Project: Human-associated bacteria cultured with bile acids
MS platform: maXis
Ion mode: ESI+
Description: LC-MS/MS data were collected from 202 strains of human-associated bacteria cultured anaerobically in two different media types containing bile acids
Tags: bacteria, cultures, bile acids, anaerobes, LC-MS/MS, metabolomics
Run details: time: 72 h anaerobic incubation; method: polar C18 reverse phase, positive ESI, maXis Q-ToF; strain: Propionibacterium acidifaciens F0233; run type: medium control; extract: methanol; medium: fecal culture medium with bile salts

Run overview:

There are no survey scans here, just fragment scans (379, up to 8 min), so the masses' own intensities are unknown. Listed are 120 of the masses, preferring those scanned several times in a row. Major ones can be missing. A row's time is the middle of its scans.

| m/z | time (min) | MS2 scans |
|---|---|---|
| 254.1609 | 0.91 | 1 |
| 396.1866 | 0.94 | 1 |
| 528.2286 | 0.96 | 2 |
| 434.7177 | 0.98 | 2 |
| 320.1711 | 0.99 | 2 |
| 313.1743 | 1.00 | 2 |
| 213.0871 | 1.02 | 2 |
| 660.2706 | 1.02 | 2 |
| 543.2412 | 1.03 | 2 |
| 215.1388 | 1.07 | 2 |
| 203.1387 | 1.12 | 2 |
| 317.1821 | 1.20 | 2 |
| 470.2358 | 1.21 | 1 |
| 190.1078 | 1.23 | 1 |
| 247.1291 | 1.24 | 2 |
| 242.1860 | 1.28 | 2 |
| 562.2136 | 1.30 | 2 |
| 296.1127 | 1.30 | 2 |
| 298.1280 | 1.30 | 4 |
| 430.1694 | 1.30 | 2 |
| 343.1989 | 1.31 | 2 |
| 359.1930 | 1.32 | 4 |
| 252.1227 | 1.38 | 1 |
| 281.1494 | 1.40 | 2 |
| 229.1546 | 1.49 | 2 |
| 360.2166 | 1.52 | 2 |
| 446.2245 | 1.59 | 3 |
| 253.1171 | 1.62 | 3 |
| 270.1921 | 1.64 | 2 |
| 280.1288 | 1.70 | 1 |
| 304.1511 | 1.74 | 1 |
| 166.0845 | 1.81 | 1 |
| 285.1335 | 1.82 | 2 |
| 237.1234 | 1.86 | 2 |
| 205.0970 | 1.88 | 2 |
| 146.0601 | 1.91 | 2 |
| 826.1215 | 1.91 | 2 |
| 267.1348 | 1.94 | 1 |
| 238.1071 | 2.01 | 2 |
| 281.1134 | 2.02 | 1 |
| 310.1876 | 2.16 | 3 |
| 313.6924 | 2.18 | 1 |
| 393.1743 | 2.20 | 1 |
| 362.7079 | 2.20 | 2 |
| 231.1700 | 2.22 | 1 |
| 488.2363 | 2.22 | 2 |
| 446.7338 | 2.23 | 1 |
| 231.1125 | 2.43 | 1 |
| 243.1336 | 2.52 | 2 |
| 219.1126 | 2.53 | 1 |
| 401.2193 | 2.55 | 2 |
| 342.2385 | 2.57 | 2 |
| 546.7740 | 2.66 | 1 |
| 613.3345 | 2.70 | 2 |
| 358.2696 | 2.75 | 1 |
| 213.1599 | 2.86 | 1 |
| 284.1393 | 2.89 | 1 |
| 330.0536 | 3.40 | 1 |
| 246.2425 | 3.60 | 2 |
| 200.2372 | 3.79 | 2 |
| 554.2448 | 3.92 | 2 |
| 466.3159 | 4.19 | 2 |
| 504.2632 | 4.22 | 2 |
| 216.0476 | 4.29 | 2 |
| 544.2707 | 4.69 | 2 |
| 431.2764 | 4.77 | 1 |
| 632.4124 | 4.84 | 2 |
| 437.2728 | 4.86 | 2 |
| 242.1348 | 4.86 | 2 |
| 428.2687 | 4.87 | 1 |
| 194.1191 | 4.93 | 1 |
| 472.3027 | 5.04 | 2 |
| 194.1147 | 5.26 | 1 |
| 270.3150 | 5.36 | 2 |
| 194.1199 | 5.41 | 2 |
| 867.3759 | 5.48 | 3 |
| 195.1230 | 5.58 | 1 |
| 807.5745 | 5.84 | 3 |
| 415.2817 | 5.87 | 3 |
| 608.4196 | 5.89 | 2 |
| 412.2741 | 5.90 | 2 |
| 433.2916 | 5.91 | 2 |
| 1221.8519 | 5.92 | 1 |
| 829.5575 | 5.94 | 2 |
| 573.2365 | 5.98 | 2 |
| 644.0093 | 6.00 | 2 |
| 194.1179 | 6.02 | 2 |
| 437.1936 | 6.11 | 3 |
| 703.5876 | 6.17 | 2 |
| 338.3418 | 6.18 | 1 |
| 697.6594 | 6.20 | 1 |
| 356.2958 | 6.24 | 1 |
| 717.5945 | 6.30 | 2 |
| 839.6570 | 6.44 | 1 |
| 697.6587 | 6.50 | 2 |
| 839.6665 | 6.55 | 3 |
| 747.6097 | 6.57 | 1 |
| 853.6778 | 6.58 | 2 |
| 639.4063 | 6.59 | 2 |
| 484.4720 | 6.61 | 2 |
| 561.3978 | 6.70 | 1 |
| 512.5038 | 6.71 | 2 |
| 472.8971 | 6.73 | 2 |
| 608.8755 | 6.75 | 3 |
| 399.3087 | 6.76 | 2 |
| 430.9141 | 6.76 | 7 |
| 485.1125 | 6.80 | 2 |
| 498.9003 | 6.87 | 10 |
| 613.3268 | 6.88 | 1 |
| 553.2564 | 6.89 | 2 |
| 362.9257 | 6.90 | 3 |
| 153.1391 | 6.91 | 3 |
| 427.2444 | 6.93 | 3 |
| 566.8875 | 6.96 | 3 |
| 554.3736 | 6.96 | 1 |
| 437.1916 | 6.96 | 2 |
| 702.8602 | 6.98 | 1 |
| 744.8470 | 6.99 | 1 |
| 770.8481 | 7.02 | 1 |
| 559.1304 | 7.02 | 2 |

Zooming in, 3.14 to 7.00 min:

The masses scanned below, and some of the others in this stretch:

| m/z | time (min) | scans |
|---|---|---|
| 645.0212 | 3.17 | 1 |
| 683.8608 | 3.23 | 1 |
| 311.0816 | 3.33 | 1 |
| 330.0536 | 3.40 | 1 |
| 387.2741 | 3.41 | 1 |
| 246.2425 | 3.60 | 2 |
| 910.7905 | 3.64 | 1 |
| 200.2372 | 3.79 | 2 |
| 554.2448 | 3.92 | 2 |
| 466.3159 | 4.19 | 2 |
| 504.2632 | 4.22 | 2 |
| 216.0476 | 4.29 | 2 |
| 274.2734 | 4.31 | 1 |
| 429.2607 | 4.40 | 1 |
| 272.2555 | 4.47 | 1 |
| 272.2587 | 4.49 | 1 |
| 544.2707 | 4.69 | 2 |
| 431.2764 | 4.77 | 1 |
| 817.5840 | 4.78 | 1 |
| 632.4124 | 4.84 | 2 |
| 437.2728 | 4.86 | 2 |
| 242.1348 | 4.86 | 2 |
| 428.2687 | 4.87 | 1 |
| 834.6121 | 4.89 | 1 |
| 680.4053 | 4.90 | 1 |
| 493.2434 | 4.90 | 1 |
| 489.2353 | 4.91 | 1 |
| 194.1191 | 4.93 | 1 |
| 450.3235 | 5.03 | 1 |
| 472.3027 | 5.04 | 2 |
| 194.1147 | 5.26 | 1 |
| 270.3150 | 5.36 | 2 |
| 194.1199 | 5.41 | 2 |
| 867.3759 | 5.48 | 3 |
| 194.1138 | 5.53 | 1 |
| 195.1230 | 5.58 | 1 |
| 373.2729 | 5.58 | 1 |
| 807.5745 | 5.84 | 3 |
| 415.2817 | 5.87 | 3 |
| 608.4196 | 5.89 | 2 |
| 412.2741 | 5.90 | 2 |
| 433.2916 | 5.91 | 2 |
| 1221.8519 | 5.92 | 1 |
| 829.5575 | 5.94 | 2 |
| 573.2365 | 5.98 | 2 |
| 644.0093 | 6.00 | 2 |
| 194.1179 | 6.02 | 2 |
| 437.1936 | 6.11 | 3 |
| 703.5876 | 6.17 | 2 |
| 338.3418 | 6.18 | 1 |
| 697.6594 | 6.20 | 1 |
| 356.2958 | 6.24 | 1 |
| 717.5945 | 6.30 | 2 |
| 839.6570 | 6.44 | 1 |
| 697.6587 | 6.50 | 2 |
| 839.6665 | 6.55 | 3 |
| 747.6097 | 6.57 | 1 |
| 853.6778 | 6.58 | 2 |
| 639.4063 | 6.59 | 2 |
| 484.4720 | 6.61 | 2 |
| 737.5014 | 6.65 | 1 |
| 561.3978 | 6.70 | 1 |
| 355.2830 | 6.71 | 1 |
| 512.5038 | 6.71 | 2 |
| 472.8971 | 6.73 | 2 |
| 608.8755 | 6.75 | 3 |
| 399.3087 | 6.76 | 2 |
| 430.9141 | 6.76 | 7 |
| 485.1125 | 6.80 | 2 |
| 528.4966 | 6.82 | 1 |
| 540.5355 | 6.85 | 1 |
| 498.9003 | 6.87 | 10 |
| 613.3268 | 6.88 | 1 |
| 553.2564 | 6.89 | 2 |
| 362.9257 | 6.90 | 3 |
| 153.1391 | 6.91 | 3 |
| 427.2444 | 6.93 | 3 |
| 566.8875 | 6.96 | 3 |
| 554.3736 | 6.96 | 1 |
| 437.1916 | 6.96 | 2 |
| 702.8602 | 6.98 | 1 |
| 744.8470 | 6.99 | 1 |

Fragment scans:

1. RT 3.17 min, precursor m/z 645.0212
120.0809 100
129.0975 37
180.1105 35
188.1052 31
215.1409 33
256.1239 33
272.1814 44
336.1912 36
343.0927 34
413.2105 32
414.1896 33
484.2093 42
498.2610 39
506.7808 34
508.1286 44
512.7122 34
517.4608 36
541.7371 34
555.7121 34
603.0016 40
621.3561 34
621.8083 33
Fragments with one fitting formula: 120.0809 C8H10N+. Commonly read as 120.0809 (phenylalanine immonium), though other structures fit. No formula scored well. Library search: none.

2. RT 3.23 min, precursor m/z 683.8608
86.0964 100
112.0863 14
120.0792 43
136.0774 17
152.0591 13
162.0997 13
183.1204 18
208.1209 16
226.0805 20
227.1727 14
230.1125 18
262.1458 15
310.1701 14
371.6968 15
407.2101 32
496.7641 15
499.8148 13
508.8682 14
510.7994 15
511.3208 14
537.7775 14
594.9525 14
Fragments with one fitting formula: 112.0863 C5H10N3+, 86.0964 C5H12N+. Commonly read as 86.0964 (leucine or isoleucine immonium), though other structures fit. No formula scored well. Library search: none.

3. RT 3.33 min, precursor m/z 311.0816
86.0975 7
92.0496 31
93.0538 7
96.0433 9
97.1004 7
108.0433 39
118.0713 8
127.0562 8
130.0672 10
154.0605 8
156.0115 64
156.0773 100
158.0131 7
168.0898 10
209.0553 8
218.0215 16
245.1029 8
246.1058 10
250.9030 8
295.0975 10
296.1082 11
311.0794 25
Tentatively Sulfadimethoxine, COc1cc(NS(=O)(=O)c2ccc(N)cc2)nc(OC)n1 (C12H14N4O4S, [M+H]+). (p = 0.56). Class: Benzene and substituted derivatives.
Chance of each structure for C12H14N4O4S [M+H]+: 56% Sulfadimethoxine, COc1cc(NS(=O)(=O)c2ccc(N)cc2)nc(OC)n1 | 11% Sulfadoxine, COc1ncnc(NS(=O)(=O)c2ccc(N)cc2)c1OC | 10% sulphamoprine, COc1cc(OC)nc(NS(=O)(=O)c2ccc(N)cc2)n1 | 3% COc1cc(NS(=O)(=O)c2ccc(N)cc2)nc(CO)n1 (in silico) | 20% something else
Peak formulas, by exact mass: 92.0496: C6H6N+ | 108.0433: C4H4N4+• | 154.0605: C6H8N3O2+ loss of C6H7NO2S | 156.0115: C6H6NO2S+ loss of C6H9N3O2 | 156.0773: C6H10N3O2+ loss of C6H5NO2S | 168.0898: C8H12N2O2+• | 209.0553: C9H9N2O4+ loss of C3H6N2S | 245.1029: C12H13N4O2+ loss of H2O2S | 311.0794: precursor

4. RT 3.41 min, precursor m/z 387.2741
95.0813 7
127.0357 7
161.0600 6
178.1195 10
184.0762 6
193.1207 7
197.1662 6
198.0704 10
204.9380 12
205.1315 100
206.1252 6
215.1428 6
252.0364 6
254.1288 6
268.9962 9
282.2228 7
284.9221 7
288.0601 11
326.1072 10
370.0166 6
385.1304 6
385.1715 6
Ion formula C20H36N4NaO2+; adduct and structure open. This scan alone may not settle the call. (p = 0.94).
Peak formulas, by exact mass: 161.0600: C10H9O2+ | 178.1195: C9H17NNaO+ | 184.0762: C12H10NO+ | 205.1315: C10H18N2NaO+ loss of C10H18N2O | 206.1252: C9H17N3NaO+ loss of C11H19NO | 215.1428: C15H19O+

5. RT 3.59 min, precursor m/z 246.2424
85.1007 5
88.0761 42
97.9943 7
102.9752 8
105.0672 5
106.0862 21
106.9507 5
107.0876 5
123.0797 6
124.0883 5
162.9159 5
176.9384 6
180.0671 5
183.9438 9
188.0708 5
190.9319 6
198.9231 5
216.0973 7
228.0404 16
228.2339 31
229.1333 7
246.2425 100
Ion formula C14H32NO2+; adduct and structure open.

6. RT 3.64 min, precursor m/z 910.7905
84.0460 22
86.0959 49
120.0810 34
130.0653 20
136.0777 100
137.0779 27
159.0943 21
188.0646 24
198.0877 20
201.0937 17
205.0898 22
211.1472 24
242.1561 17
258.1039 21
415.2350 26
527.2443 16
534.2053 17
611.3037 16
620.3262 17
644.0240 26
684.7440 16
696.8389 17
Fragments with one fitting formula: 130.0653 C9H8N+, 120.0810 C8H10N+, 86.0959 C5H12N+. Commonly read as 130.0653 (indole methylene), 120.0810 (phenylalanine immonium), 86.0959 (leucine or isoleucine immonium), though other structures fit. No formula scored well. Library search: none.

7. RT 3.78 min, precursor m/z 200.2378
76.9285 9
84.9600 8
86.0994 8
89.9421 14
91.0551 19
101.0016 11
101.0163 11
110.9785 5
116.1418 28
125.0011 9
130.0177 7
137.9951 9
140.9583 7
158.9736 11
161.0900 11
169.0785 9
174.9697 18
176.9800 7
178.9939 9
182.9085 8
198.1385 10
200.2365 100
Best ion formula, uncertain: C13H30N+. This scan alone may not settle the call.

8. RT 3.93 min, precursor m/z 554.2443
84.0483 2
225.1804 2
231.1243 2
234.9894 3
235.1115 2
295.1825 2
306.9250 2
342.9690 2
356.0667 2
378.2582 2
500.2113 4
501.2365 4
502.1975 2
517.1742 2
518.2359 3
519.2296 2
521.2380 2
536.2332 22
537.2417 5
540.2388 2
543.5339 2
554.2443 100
Mass differences fit H2O to 536.2332, 3 H2O to 500.2113. No formula scored well. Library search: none.

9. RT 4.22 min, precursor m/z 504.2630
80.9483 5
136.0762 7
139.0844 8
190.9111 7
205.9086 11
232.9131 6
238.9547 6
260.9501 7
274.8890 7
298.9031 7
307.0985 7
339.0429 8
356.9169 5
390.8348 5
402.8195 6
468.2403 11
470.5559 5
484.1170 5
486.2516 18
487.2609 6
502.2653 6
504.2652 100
Mass differences fit H2O to 486.2516, 2 H2O to 468.2403. Fragments with one fitting formula: 136.0762 C8H10NO+. Commonly read as 136.0762 (tyrosine immonium), though other structures fit. No formula scored well. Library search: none.

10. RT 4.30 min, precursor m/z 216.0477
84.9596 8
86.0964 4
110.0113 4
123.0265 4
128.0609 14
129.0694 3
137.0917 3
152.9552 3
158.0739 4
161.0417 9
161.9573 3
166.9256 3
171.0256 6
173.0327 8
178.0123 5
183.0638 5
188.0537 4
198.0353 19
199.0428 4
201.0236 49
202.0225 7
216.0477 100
Likely formula C12H9NOS ([M+H]+, ion C12H10NOS+). This scan alone may not settle the call. (p = 0.84).
Peak formulas, by exact mass: 123.0265: C7H7S+ loss of C5H3NO | 129.0694: C10H9+ loss of C2HNOS | 161.0417: C10H9S+ loss of C2HNO | 171.0256: C11H7S+ loss of CH3NO | 188.0537: C11H10NS+ loss of CO | 201.0236: C11H7NOS+• | 216.0477: precursor

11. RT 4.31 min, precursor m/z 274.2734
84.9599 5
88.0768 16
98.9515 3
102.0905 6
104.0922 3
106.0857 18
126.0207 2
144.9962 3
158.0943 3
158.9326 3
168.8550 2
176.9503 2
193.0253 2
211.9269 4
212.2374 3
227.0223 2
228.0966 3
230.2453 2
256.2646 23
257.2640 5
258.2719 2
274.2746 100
Likely formula C16H35NO2 ([M+H]+, ion C16H36NO2+). (p = 0.90).
Chance of each structure: 36% Lauryldiethanolamine, CCCCCCCCCCCCN(CCO)CCO as [M+H]+ | 31% Palmitic acid, CCCCCCCCCCCCCCCC(=O)O as [M+NH4]+ | 33% something else
Peak formulas, by exact mass: 102.0905: C5H12NO+ loss of C11H24O | 106.0857: C4H12NO2+ loss of C12H24 | 212.2374: C14H30N+ loss of C2H6O2 | 256.2646: C16H34NO+ loss of H2O | 274.2746: precursor

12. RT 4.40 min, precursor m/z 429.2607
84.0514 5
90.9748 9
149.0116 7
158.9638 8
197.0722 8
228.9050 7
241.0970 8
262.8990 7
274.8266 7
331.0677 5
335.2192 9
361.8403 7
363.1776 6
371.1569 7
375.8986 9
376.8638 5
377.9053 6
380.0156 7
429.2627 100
Best ion formula, uncertain: C24H38NaO5+. This scan alone may not settle the call.

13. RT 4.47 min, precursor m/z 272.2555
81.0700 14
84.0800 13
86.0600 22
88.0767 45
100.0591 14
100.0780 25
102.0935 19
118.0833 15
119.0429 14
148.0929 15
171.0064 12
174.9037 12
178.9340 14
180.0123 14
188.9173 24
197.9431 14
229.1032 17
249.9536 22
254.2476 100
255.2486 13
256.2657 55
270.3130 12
No formula scored well. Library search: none.

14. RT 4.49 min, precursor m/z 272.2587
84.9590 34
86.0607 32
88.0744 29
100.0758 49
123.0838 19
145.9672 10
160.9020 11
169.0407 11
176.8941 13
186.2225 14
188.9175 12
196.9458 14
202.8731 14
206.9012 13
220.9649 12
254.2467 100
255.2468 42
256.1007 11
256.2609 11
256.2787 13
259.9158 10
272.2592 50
Likely formula C16H33NO2 ([M+H]+, ion C16H34NO2+).

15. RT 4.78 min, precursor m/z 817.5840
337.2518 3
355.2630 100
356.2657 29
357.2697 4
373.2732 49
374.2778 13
Ion formula C48H81O10+; adduct and structure open. (p = 1.00). Class: Steroids and steroid derivatives.
Peak formulas, by exact mass: 355.2630: C24H35O2+ | 373.2732: C24H37O3+

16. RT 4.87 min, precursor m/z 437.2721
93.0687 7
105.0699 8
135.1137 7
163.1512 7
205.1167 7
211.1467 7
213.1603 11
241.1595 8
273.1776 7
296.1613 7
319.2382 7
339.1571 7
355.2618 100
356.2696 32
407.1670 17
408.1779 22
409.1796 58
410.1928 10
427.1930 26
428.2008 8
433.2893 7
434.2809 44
Best ion formula, uncertain: C25H41O4S+. This scan alone may not settle the call. Some main peaks are unassigned, so the spectrum may be mixed.

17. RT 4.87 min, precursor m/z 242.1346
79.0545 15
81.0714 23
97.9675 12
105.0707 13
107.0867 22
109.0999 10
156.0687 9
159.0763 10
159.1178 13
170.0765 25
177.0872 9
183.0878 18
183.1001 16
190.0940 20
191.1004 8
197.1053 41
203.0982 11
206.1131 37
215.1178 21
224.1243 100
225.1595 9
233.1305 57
Mass differences fit H2O to 224.1243, 2 H2O to 206.1131. Fragments with one fitting formula: 105.0707 C8H9+. No formula scored well. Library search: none.

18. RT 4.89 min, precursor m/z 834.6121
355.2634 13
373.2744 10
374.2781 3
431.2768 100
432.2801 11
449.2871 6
Best ion formula, uncertain: C48H84NO10+. (p = 0.61).
Peak formulas, by exact mass: 355.2634: C24H35O2+ | 373.2744: C24H37O3+ | 431.2768: C26H39O5+ | 449.2871: C26H41O6+

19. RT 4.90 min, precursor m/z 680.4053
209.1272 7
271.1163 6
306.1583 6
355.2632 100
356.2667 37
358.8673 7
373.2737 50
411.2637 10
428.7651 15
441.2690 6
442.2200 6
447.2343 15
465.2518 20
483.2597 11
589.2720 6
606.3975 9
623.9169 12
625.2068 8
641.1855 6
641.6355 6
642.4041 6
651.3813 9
Best ion formula, uncertain: C36H58NO11+. This scan alone may not settle the call. (p = 0.78).
Peak formulas, by exact mass: 271.1163: C13H19O6+ | 355.2632: C24H35O2+ | 373.2737: C24H37O3+ | 441.2690: C20H41O10+ | 483.2597: C25H39O9+ loss of C11H19NO2 | 606.3975: C34H56NO8+ loss of C2H2O3

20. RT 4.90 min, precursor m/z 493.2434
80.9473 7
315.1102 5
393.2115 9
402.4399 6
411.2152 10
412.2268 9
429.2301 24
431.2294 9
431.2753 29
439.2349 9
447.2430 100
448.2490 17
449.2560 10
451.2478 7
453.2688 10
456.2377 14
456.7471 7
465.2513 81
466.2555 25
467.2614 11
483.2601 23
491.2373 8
Best ion formula, uncertain: C27H33N4O5+. This scan alone may not settle the call.

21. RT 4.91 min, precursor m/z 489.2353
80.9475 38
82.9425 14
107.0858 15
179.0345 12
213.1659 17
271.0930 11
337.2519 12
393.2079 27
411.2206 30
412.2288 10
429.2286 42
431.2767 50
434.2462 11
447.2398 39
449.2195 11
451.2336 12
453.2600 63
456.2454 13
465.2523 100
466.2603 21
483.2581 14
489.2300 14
Mass differences fit HCl to 453.2600. Fragments with one fitting formula: 107.0858 C8H11+. No formula scored well. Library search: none.

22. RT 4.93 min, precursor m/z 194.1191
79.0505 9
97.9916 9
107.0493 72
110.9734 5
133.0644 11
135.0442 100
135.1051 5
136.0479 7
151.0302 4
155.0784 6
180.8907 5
Ion formula C11H16NO2+; adduct and structure open. (p = 1.00).
Chance of each structure: 14% (4-carboxyphenyl)methyl-trimethylazanium, C[N+](C)(C)Cc1ccc(C(=O)O)cc1 as [M]+ | 3% 2-phenyl-2-(trimethylazaniumyl)acetate, C[N+](C)(C)C(C(=O)[O-])c1ccccc1 as [M+H]+ | 3% C[N+](C)(C)CC(=O)c1ccc(O)cc1 as [M]+ (in silico) | 80% something else
Peak formulas, by exact mass: 107.0493: C7H7O+ loss of C4H9NO | 133.0644: C9H9O+ loss of C2H7NO | 135.0442: C8H7O2+ loss of C3H9N

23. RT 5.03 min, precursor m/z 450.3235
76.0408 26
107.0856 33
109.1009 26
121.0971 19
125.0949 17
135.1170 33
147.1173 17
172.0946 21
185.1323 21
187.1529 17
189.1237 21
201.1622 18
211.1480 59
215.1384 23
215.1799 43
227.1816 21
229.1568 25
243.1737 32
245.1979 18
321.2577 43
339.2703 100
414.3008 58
Ion formula C26H44NO5+; adduct and structure open.

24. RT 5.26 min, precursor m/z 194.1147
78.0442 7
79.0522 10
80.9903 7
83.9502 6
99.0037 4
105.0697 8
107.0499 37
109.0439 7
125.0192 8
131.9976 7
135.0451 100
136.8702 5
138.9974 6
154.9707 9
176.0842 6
No formula scored well. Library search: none.

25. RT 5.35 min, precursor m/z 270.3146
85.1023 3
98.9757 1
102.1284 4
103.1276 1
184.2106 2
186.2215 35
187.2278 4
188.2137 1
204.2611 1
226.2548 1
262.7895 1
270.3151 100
Ion formula C18H40N+; adduct and structure open. (p = 0.96). Class: Organonitrogen compounds. This scan alone may not settle the call.
Peak formulas, by exact mass: 102.1284: C6H16N+ loss of C12H24 | 186.2215: C12H28N+ loss of C6H12 | 270.3151: precursor

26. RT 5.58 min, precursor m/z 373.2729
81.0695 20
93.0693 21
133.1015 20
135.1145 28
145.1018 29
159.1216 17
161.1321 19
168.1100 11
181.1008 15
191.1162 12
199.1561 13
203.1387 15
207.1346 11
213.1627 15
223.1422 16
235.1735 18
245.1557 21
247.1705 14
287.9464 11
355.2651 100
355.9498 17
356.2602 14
Ion formula C24H37O3+; adduct and structure open. (p = 0.93). Class: Steroids and steroid derivatives.
Peak formulas, by exact mass: 81.0695: C6H9+ | 93.0693: C7H9+ | 133.1015: C10H13+ | 145.1018: C11H13+ | 161.1321: C12H17+ | 181.1008: C14H13+ | 213.1627: C16H21+ loss of C8H16O3 | 247.1705: C16H23O2+ loss of C8H14O | 355.2651: C24H35O2+ loss of H2O

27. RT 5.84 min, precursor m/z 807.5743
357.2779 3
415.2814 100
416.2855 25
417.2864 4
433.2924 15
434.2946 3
Ion formula C48H80NaO8+; adduct and structure open. (p = 0.97). Class: Steroids and steroid derivatives.
Peak formulas, by exact mass: 415.2814: C24H40NaO4+

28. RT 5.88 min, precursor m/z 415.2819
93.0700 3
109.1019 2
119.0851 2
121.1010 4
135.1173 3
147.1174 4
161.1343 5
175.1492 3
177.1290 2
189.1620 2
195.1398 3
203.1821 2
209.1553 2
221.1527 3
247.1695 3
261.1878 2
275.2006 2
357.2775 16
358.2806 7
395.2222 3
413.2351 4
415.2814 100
[M+Na]+ of C24H40O4; probably ChenoDeoxyCholic acid, CC(CCC(=O)O)C1CCC2C3C(O)CC4CC(O)CCC4(C)C3CCC12C or a near isomer. (p = 0.88). Class: Steroids and steroid derivatives.
Peak formulas, by exact mass: 93.0700: C7H9+ | 109.1019: C8H13+ | 119.0851: C9H11+ | 121.1010: C9H13+ | 135.1173: C10H15+ | 147.1174: C11H15+ | 221.1527: C14H21O2+ loss of C10H19NaO2 | 247.1695: C16H23O2+ loss of C8H17NaO2 | 275.2006: C18H27O2+ loss of C6H13NaO2 | 415.2814: precursor

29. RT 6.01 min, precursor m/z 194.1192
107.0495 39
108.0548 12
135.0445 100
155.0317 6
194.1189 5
Ion formula C11H16NO2+; adduct and structure open. (p = 0.90).
Peak formulas, by exact mass: 107.0495: C7H7O+ loss of C4H9NO | 135.0445: C8H7O2+ loss of C3H9N | 194.1189: precursor

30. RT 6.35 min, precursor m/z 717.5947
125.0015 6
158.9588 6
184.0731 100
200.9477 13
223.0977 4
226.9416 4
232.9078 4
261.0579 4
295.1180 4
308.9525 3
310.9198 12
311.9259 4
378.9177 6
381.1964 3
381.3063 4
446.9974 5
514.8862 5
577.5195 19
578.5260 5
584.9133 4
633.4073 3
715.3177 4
sphingomyelin; SM 35:1;O2; C40H81N2O6P; [M+H]+. Only the total of carbons and double bonds is known.
Peak formulas, by exact mass: 184.0731: C5H15NO4P+ | 578.5260: C33H73NO4P+ loss of C7H9NO2

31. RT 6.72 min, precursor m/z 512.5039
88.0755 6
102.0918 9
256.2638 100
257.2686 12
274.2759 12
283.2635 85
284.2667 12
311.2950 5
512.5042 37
Ion formula C32H66NO3+; adduct and structure open. (p = 0.99).
Peak formulas, by exact mass: 88.0755: C4H10NO+ | 102.0918: C5H12NO+ | 256.2638: C16H34NO+ | 283.2635: C18H35O2+ | 311.2950: C20H39O2+ | 512.5042: precursor

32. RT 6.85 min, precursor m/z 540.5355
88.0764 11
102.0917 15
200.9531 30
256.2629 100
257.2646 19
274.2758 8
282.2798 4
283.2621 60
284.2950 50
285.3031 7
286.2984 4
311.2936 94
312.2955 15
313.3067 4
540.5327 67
Ion formula C34H70NO3+; adduct and structure open. (p = 0.99).
Peak formulas, by exact mass: 88.0764: C4H10NO+ | 102.0917: C5H12NO+ | 256.2629: C16H34NO+ | 283.2621: C18H35O2+ | 284.2950: C18H38NO+ | 311.2936: C20H39O2+ | 540.5327: precursor

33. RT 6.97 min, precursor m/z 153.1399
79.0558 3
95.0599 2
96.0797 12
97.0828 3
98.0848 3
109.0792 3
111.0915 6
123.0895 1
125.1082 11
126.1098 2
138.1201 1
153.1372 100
Ion formula C9H17N2+; adduct and structure open. (p = 1.00). Class: Azepanes.
Peak formulas, by exact mass: 95.0599: C5H7N2+ loss of C4H10 | 96.0797: C6H10N+ loss of C3H7N | 111.0915: C6H11N2+ loss of C3H6 | 125.1082: C7H13N2+ loss of C2H4 | 153.1372: precursor

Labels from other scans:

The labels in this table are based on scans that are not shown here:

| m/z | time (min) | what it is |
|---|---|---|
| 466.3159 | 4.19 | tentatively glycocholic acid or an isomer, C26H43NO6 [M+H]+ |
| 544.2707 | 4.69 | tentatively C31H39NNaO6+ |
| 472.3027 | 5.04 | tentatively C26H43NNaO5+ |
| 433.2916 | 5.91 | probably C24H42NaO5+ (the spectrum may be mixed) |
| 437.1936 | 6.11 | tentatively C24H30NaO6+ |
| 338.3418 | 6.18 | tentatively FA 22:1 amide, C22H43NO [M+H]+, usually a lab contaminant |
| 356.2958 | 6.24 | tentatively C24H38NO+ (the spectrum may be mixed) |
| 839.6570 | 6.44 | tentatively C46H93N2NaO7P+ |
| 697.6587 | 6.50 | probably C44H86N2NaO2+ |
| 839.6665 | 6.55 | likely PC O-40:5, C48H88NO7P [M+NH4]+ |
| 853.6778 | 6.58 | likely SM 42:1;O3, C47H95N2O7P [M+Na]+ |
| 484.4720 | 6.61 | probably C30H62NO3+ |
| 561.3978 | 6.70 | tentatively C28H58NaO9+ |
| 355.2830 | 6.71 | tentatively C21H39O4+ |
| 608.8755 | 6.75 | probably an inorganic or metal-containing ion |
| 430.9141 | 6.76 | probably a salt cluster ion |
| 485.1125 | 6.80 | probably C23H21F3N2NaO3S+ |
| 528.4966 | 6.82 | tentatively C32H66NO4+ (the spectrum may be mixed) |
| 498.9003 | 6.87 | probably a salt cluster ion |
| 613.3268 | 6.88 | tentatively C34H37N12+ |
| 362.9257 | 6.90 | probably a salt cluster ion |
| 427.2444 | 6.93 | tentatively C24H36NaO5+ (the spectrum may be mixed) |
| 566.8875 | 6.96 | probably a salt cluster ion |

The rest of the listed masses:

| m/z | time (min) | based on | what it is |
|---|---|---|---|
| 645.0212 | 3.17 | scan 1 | unknown |
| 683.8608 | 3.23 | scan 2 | unknown |
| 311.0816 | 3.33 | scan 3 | tentatively Sulfadimethoxine, C12H14N4O4S [M+H]+, often an added standard |
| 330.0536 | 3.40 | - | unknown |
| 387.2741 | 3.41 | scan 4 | probably C20H36N4NaO2+ |
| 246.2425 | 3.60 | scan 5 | probably C14H32NO2+ |
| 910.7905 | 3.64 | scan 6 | unknown |
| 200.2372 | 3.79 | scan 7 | tentatively C13H30N+ |
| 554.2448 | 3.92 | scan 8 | unknown |
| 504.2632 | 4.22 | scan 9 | unknown |
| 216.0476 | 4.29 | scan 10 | probably C12H9NOS [M+H]+ |
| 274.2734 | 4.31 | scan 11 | probably C16H35NO2 [M+H]+ |
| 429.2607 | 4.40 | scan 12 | tentatively C24H38NaO5+ |
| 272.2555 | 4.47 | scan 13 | unknown |
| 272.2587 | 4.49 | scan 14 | probably C16H33NO2 [M+H]+ |
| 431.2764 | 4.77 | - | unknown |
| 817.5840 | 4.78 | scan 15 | C48H81O10+ |
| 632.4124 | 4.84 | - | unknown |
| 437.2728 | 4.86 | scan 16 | tentatively C25H41O4S+ (the spectrum may be mixed) |
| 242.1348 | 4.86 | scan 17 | unknown |
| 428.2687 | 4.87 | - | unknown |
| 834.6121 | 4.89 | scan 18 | tentatively C48H84NO10+ |
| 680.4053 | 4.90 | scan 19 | tentatively C36H58NO11+ |
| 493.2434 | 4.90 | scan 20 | tentatively C27H33N4O5+ |
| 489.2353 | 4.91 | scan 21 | unknown |
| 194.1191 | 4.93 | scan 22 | C11H16NO2+ |
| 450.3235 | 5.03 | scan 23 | probably C26H44NO5+ |
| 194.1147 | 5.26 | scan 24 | unknown |
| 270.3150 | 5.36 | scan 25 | probably C18H40N+ |
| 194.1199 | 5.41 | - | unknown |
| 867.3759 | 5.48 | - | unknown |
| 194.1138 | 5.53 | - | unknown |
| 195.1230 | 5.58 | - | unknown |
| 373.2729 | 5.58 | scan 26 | C24H37O3+ |
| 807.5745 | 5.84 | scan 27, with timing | probably [2M+Na]+ of the molecule that gives 415.2817 (likely ChenoDeoxyCholic acid or an isomer) |
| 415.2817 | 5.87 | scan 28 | likely ChenoDeoxyCholic acid or an isomer, C24H40O4 [M+Na]+ |
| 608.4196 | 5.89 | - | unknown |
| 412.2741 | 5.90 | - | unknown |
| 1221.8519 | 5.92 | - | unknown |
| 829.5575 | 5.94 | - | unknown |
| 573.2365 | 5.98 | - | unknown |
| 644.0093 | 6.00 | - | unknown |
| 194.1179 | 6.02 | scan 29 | C11H16NO2+ |
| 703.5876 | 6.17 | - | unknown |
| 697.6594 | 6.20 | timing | probably [2M+Na]+ of the molecule that gives 338.3418 (tentatively FA 22:1 amide), usually a lab contaminant |
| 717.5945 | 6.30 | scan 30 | SM 35:1;O2, C40H81N2O6P [M+H]+ |
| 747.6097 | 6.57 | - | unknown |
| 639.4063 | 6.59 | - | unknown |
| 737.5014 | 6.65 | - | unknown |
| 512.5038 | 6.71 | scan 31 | C32H66NO3+ |
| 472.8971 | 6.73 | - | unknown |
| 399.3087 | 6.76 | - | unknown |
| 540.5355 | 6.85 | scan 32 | C34H70NO3+ |
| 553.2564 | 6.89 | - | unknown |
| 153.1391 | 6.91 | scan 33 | C9H17N2+ |
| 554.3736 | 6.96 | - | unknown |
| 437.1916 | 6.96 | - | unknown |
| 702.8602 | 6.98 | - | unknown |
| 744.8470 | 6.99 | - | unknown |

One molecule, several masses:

- At 5.87 min, 2 masses probably come from one molecule, likely ChenoDeoxyCholic acid or an isomer (C24H40O4): 415.2817 [M+Na]+ and 807.5745 [2M+Na]+.
- At 6.18 min, 2 masses probably come from one molecule, tentatively FA 22:1 amide (C22H43NO), usually a lab contaminant: 338.3418 [M+H]+ and 697.6594 [2M+Na]+.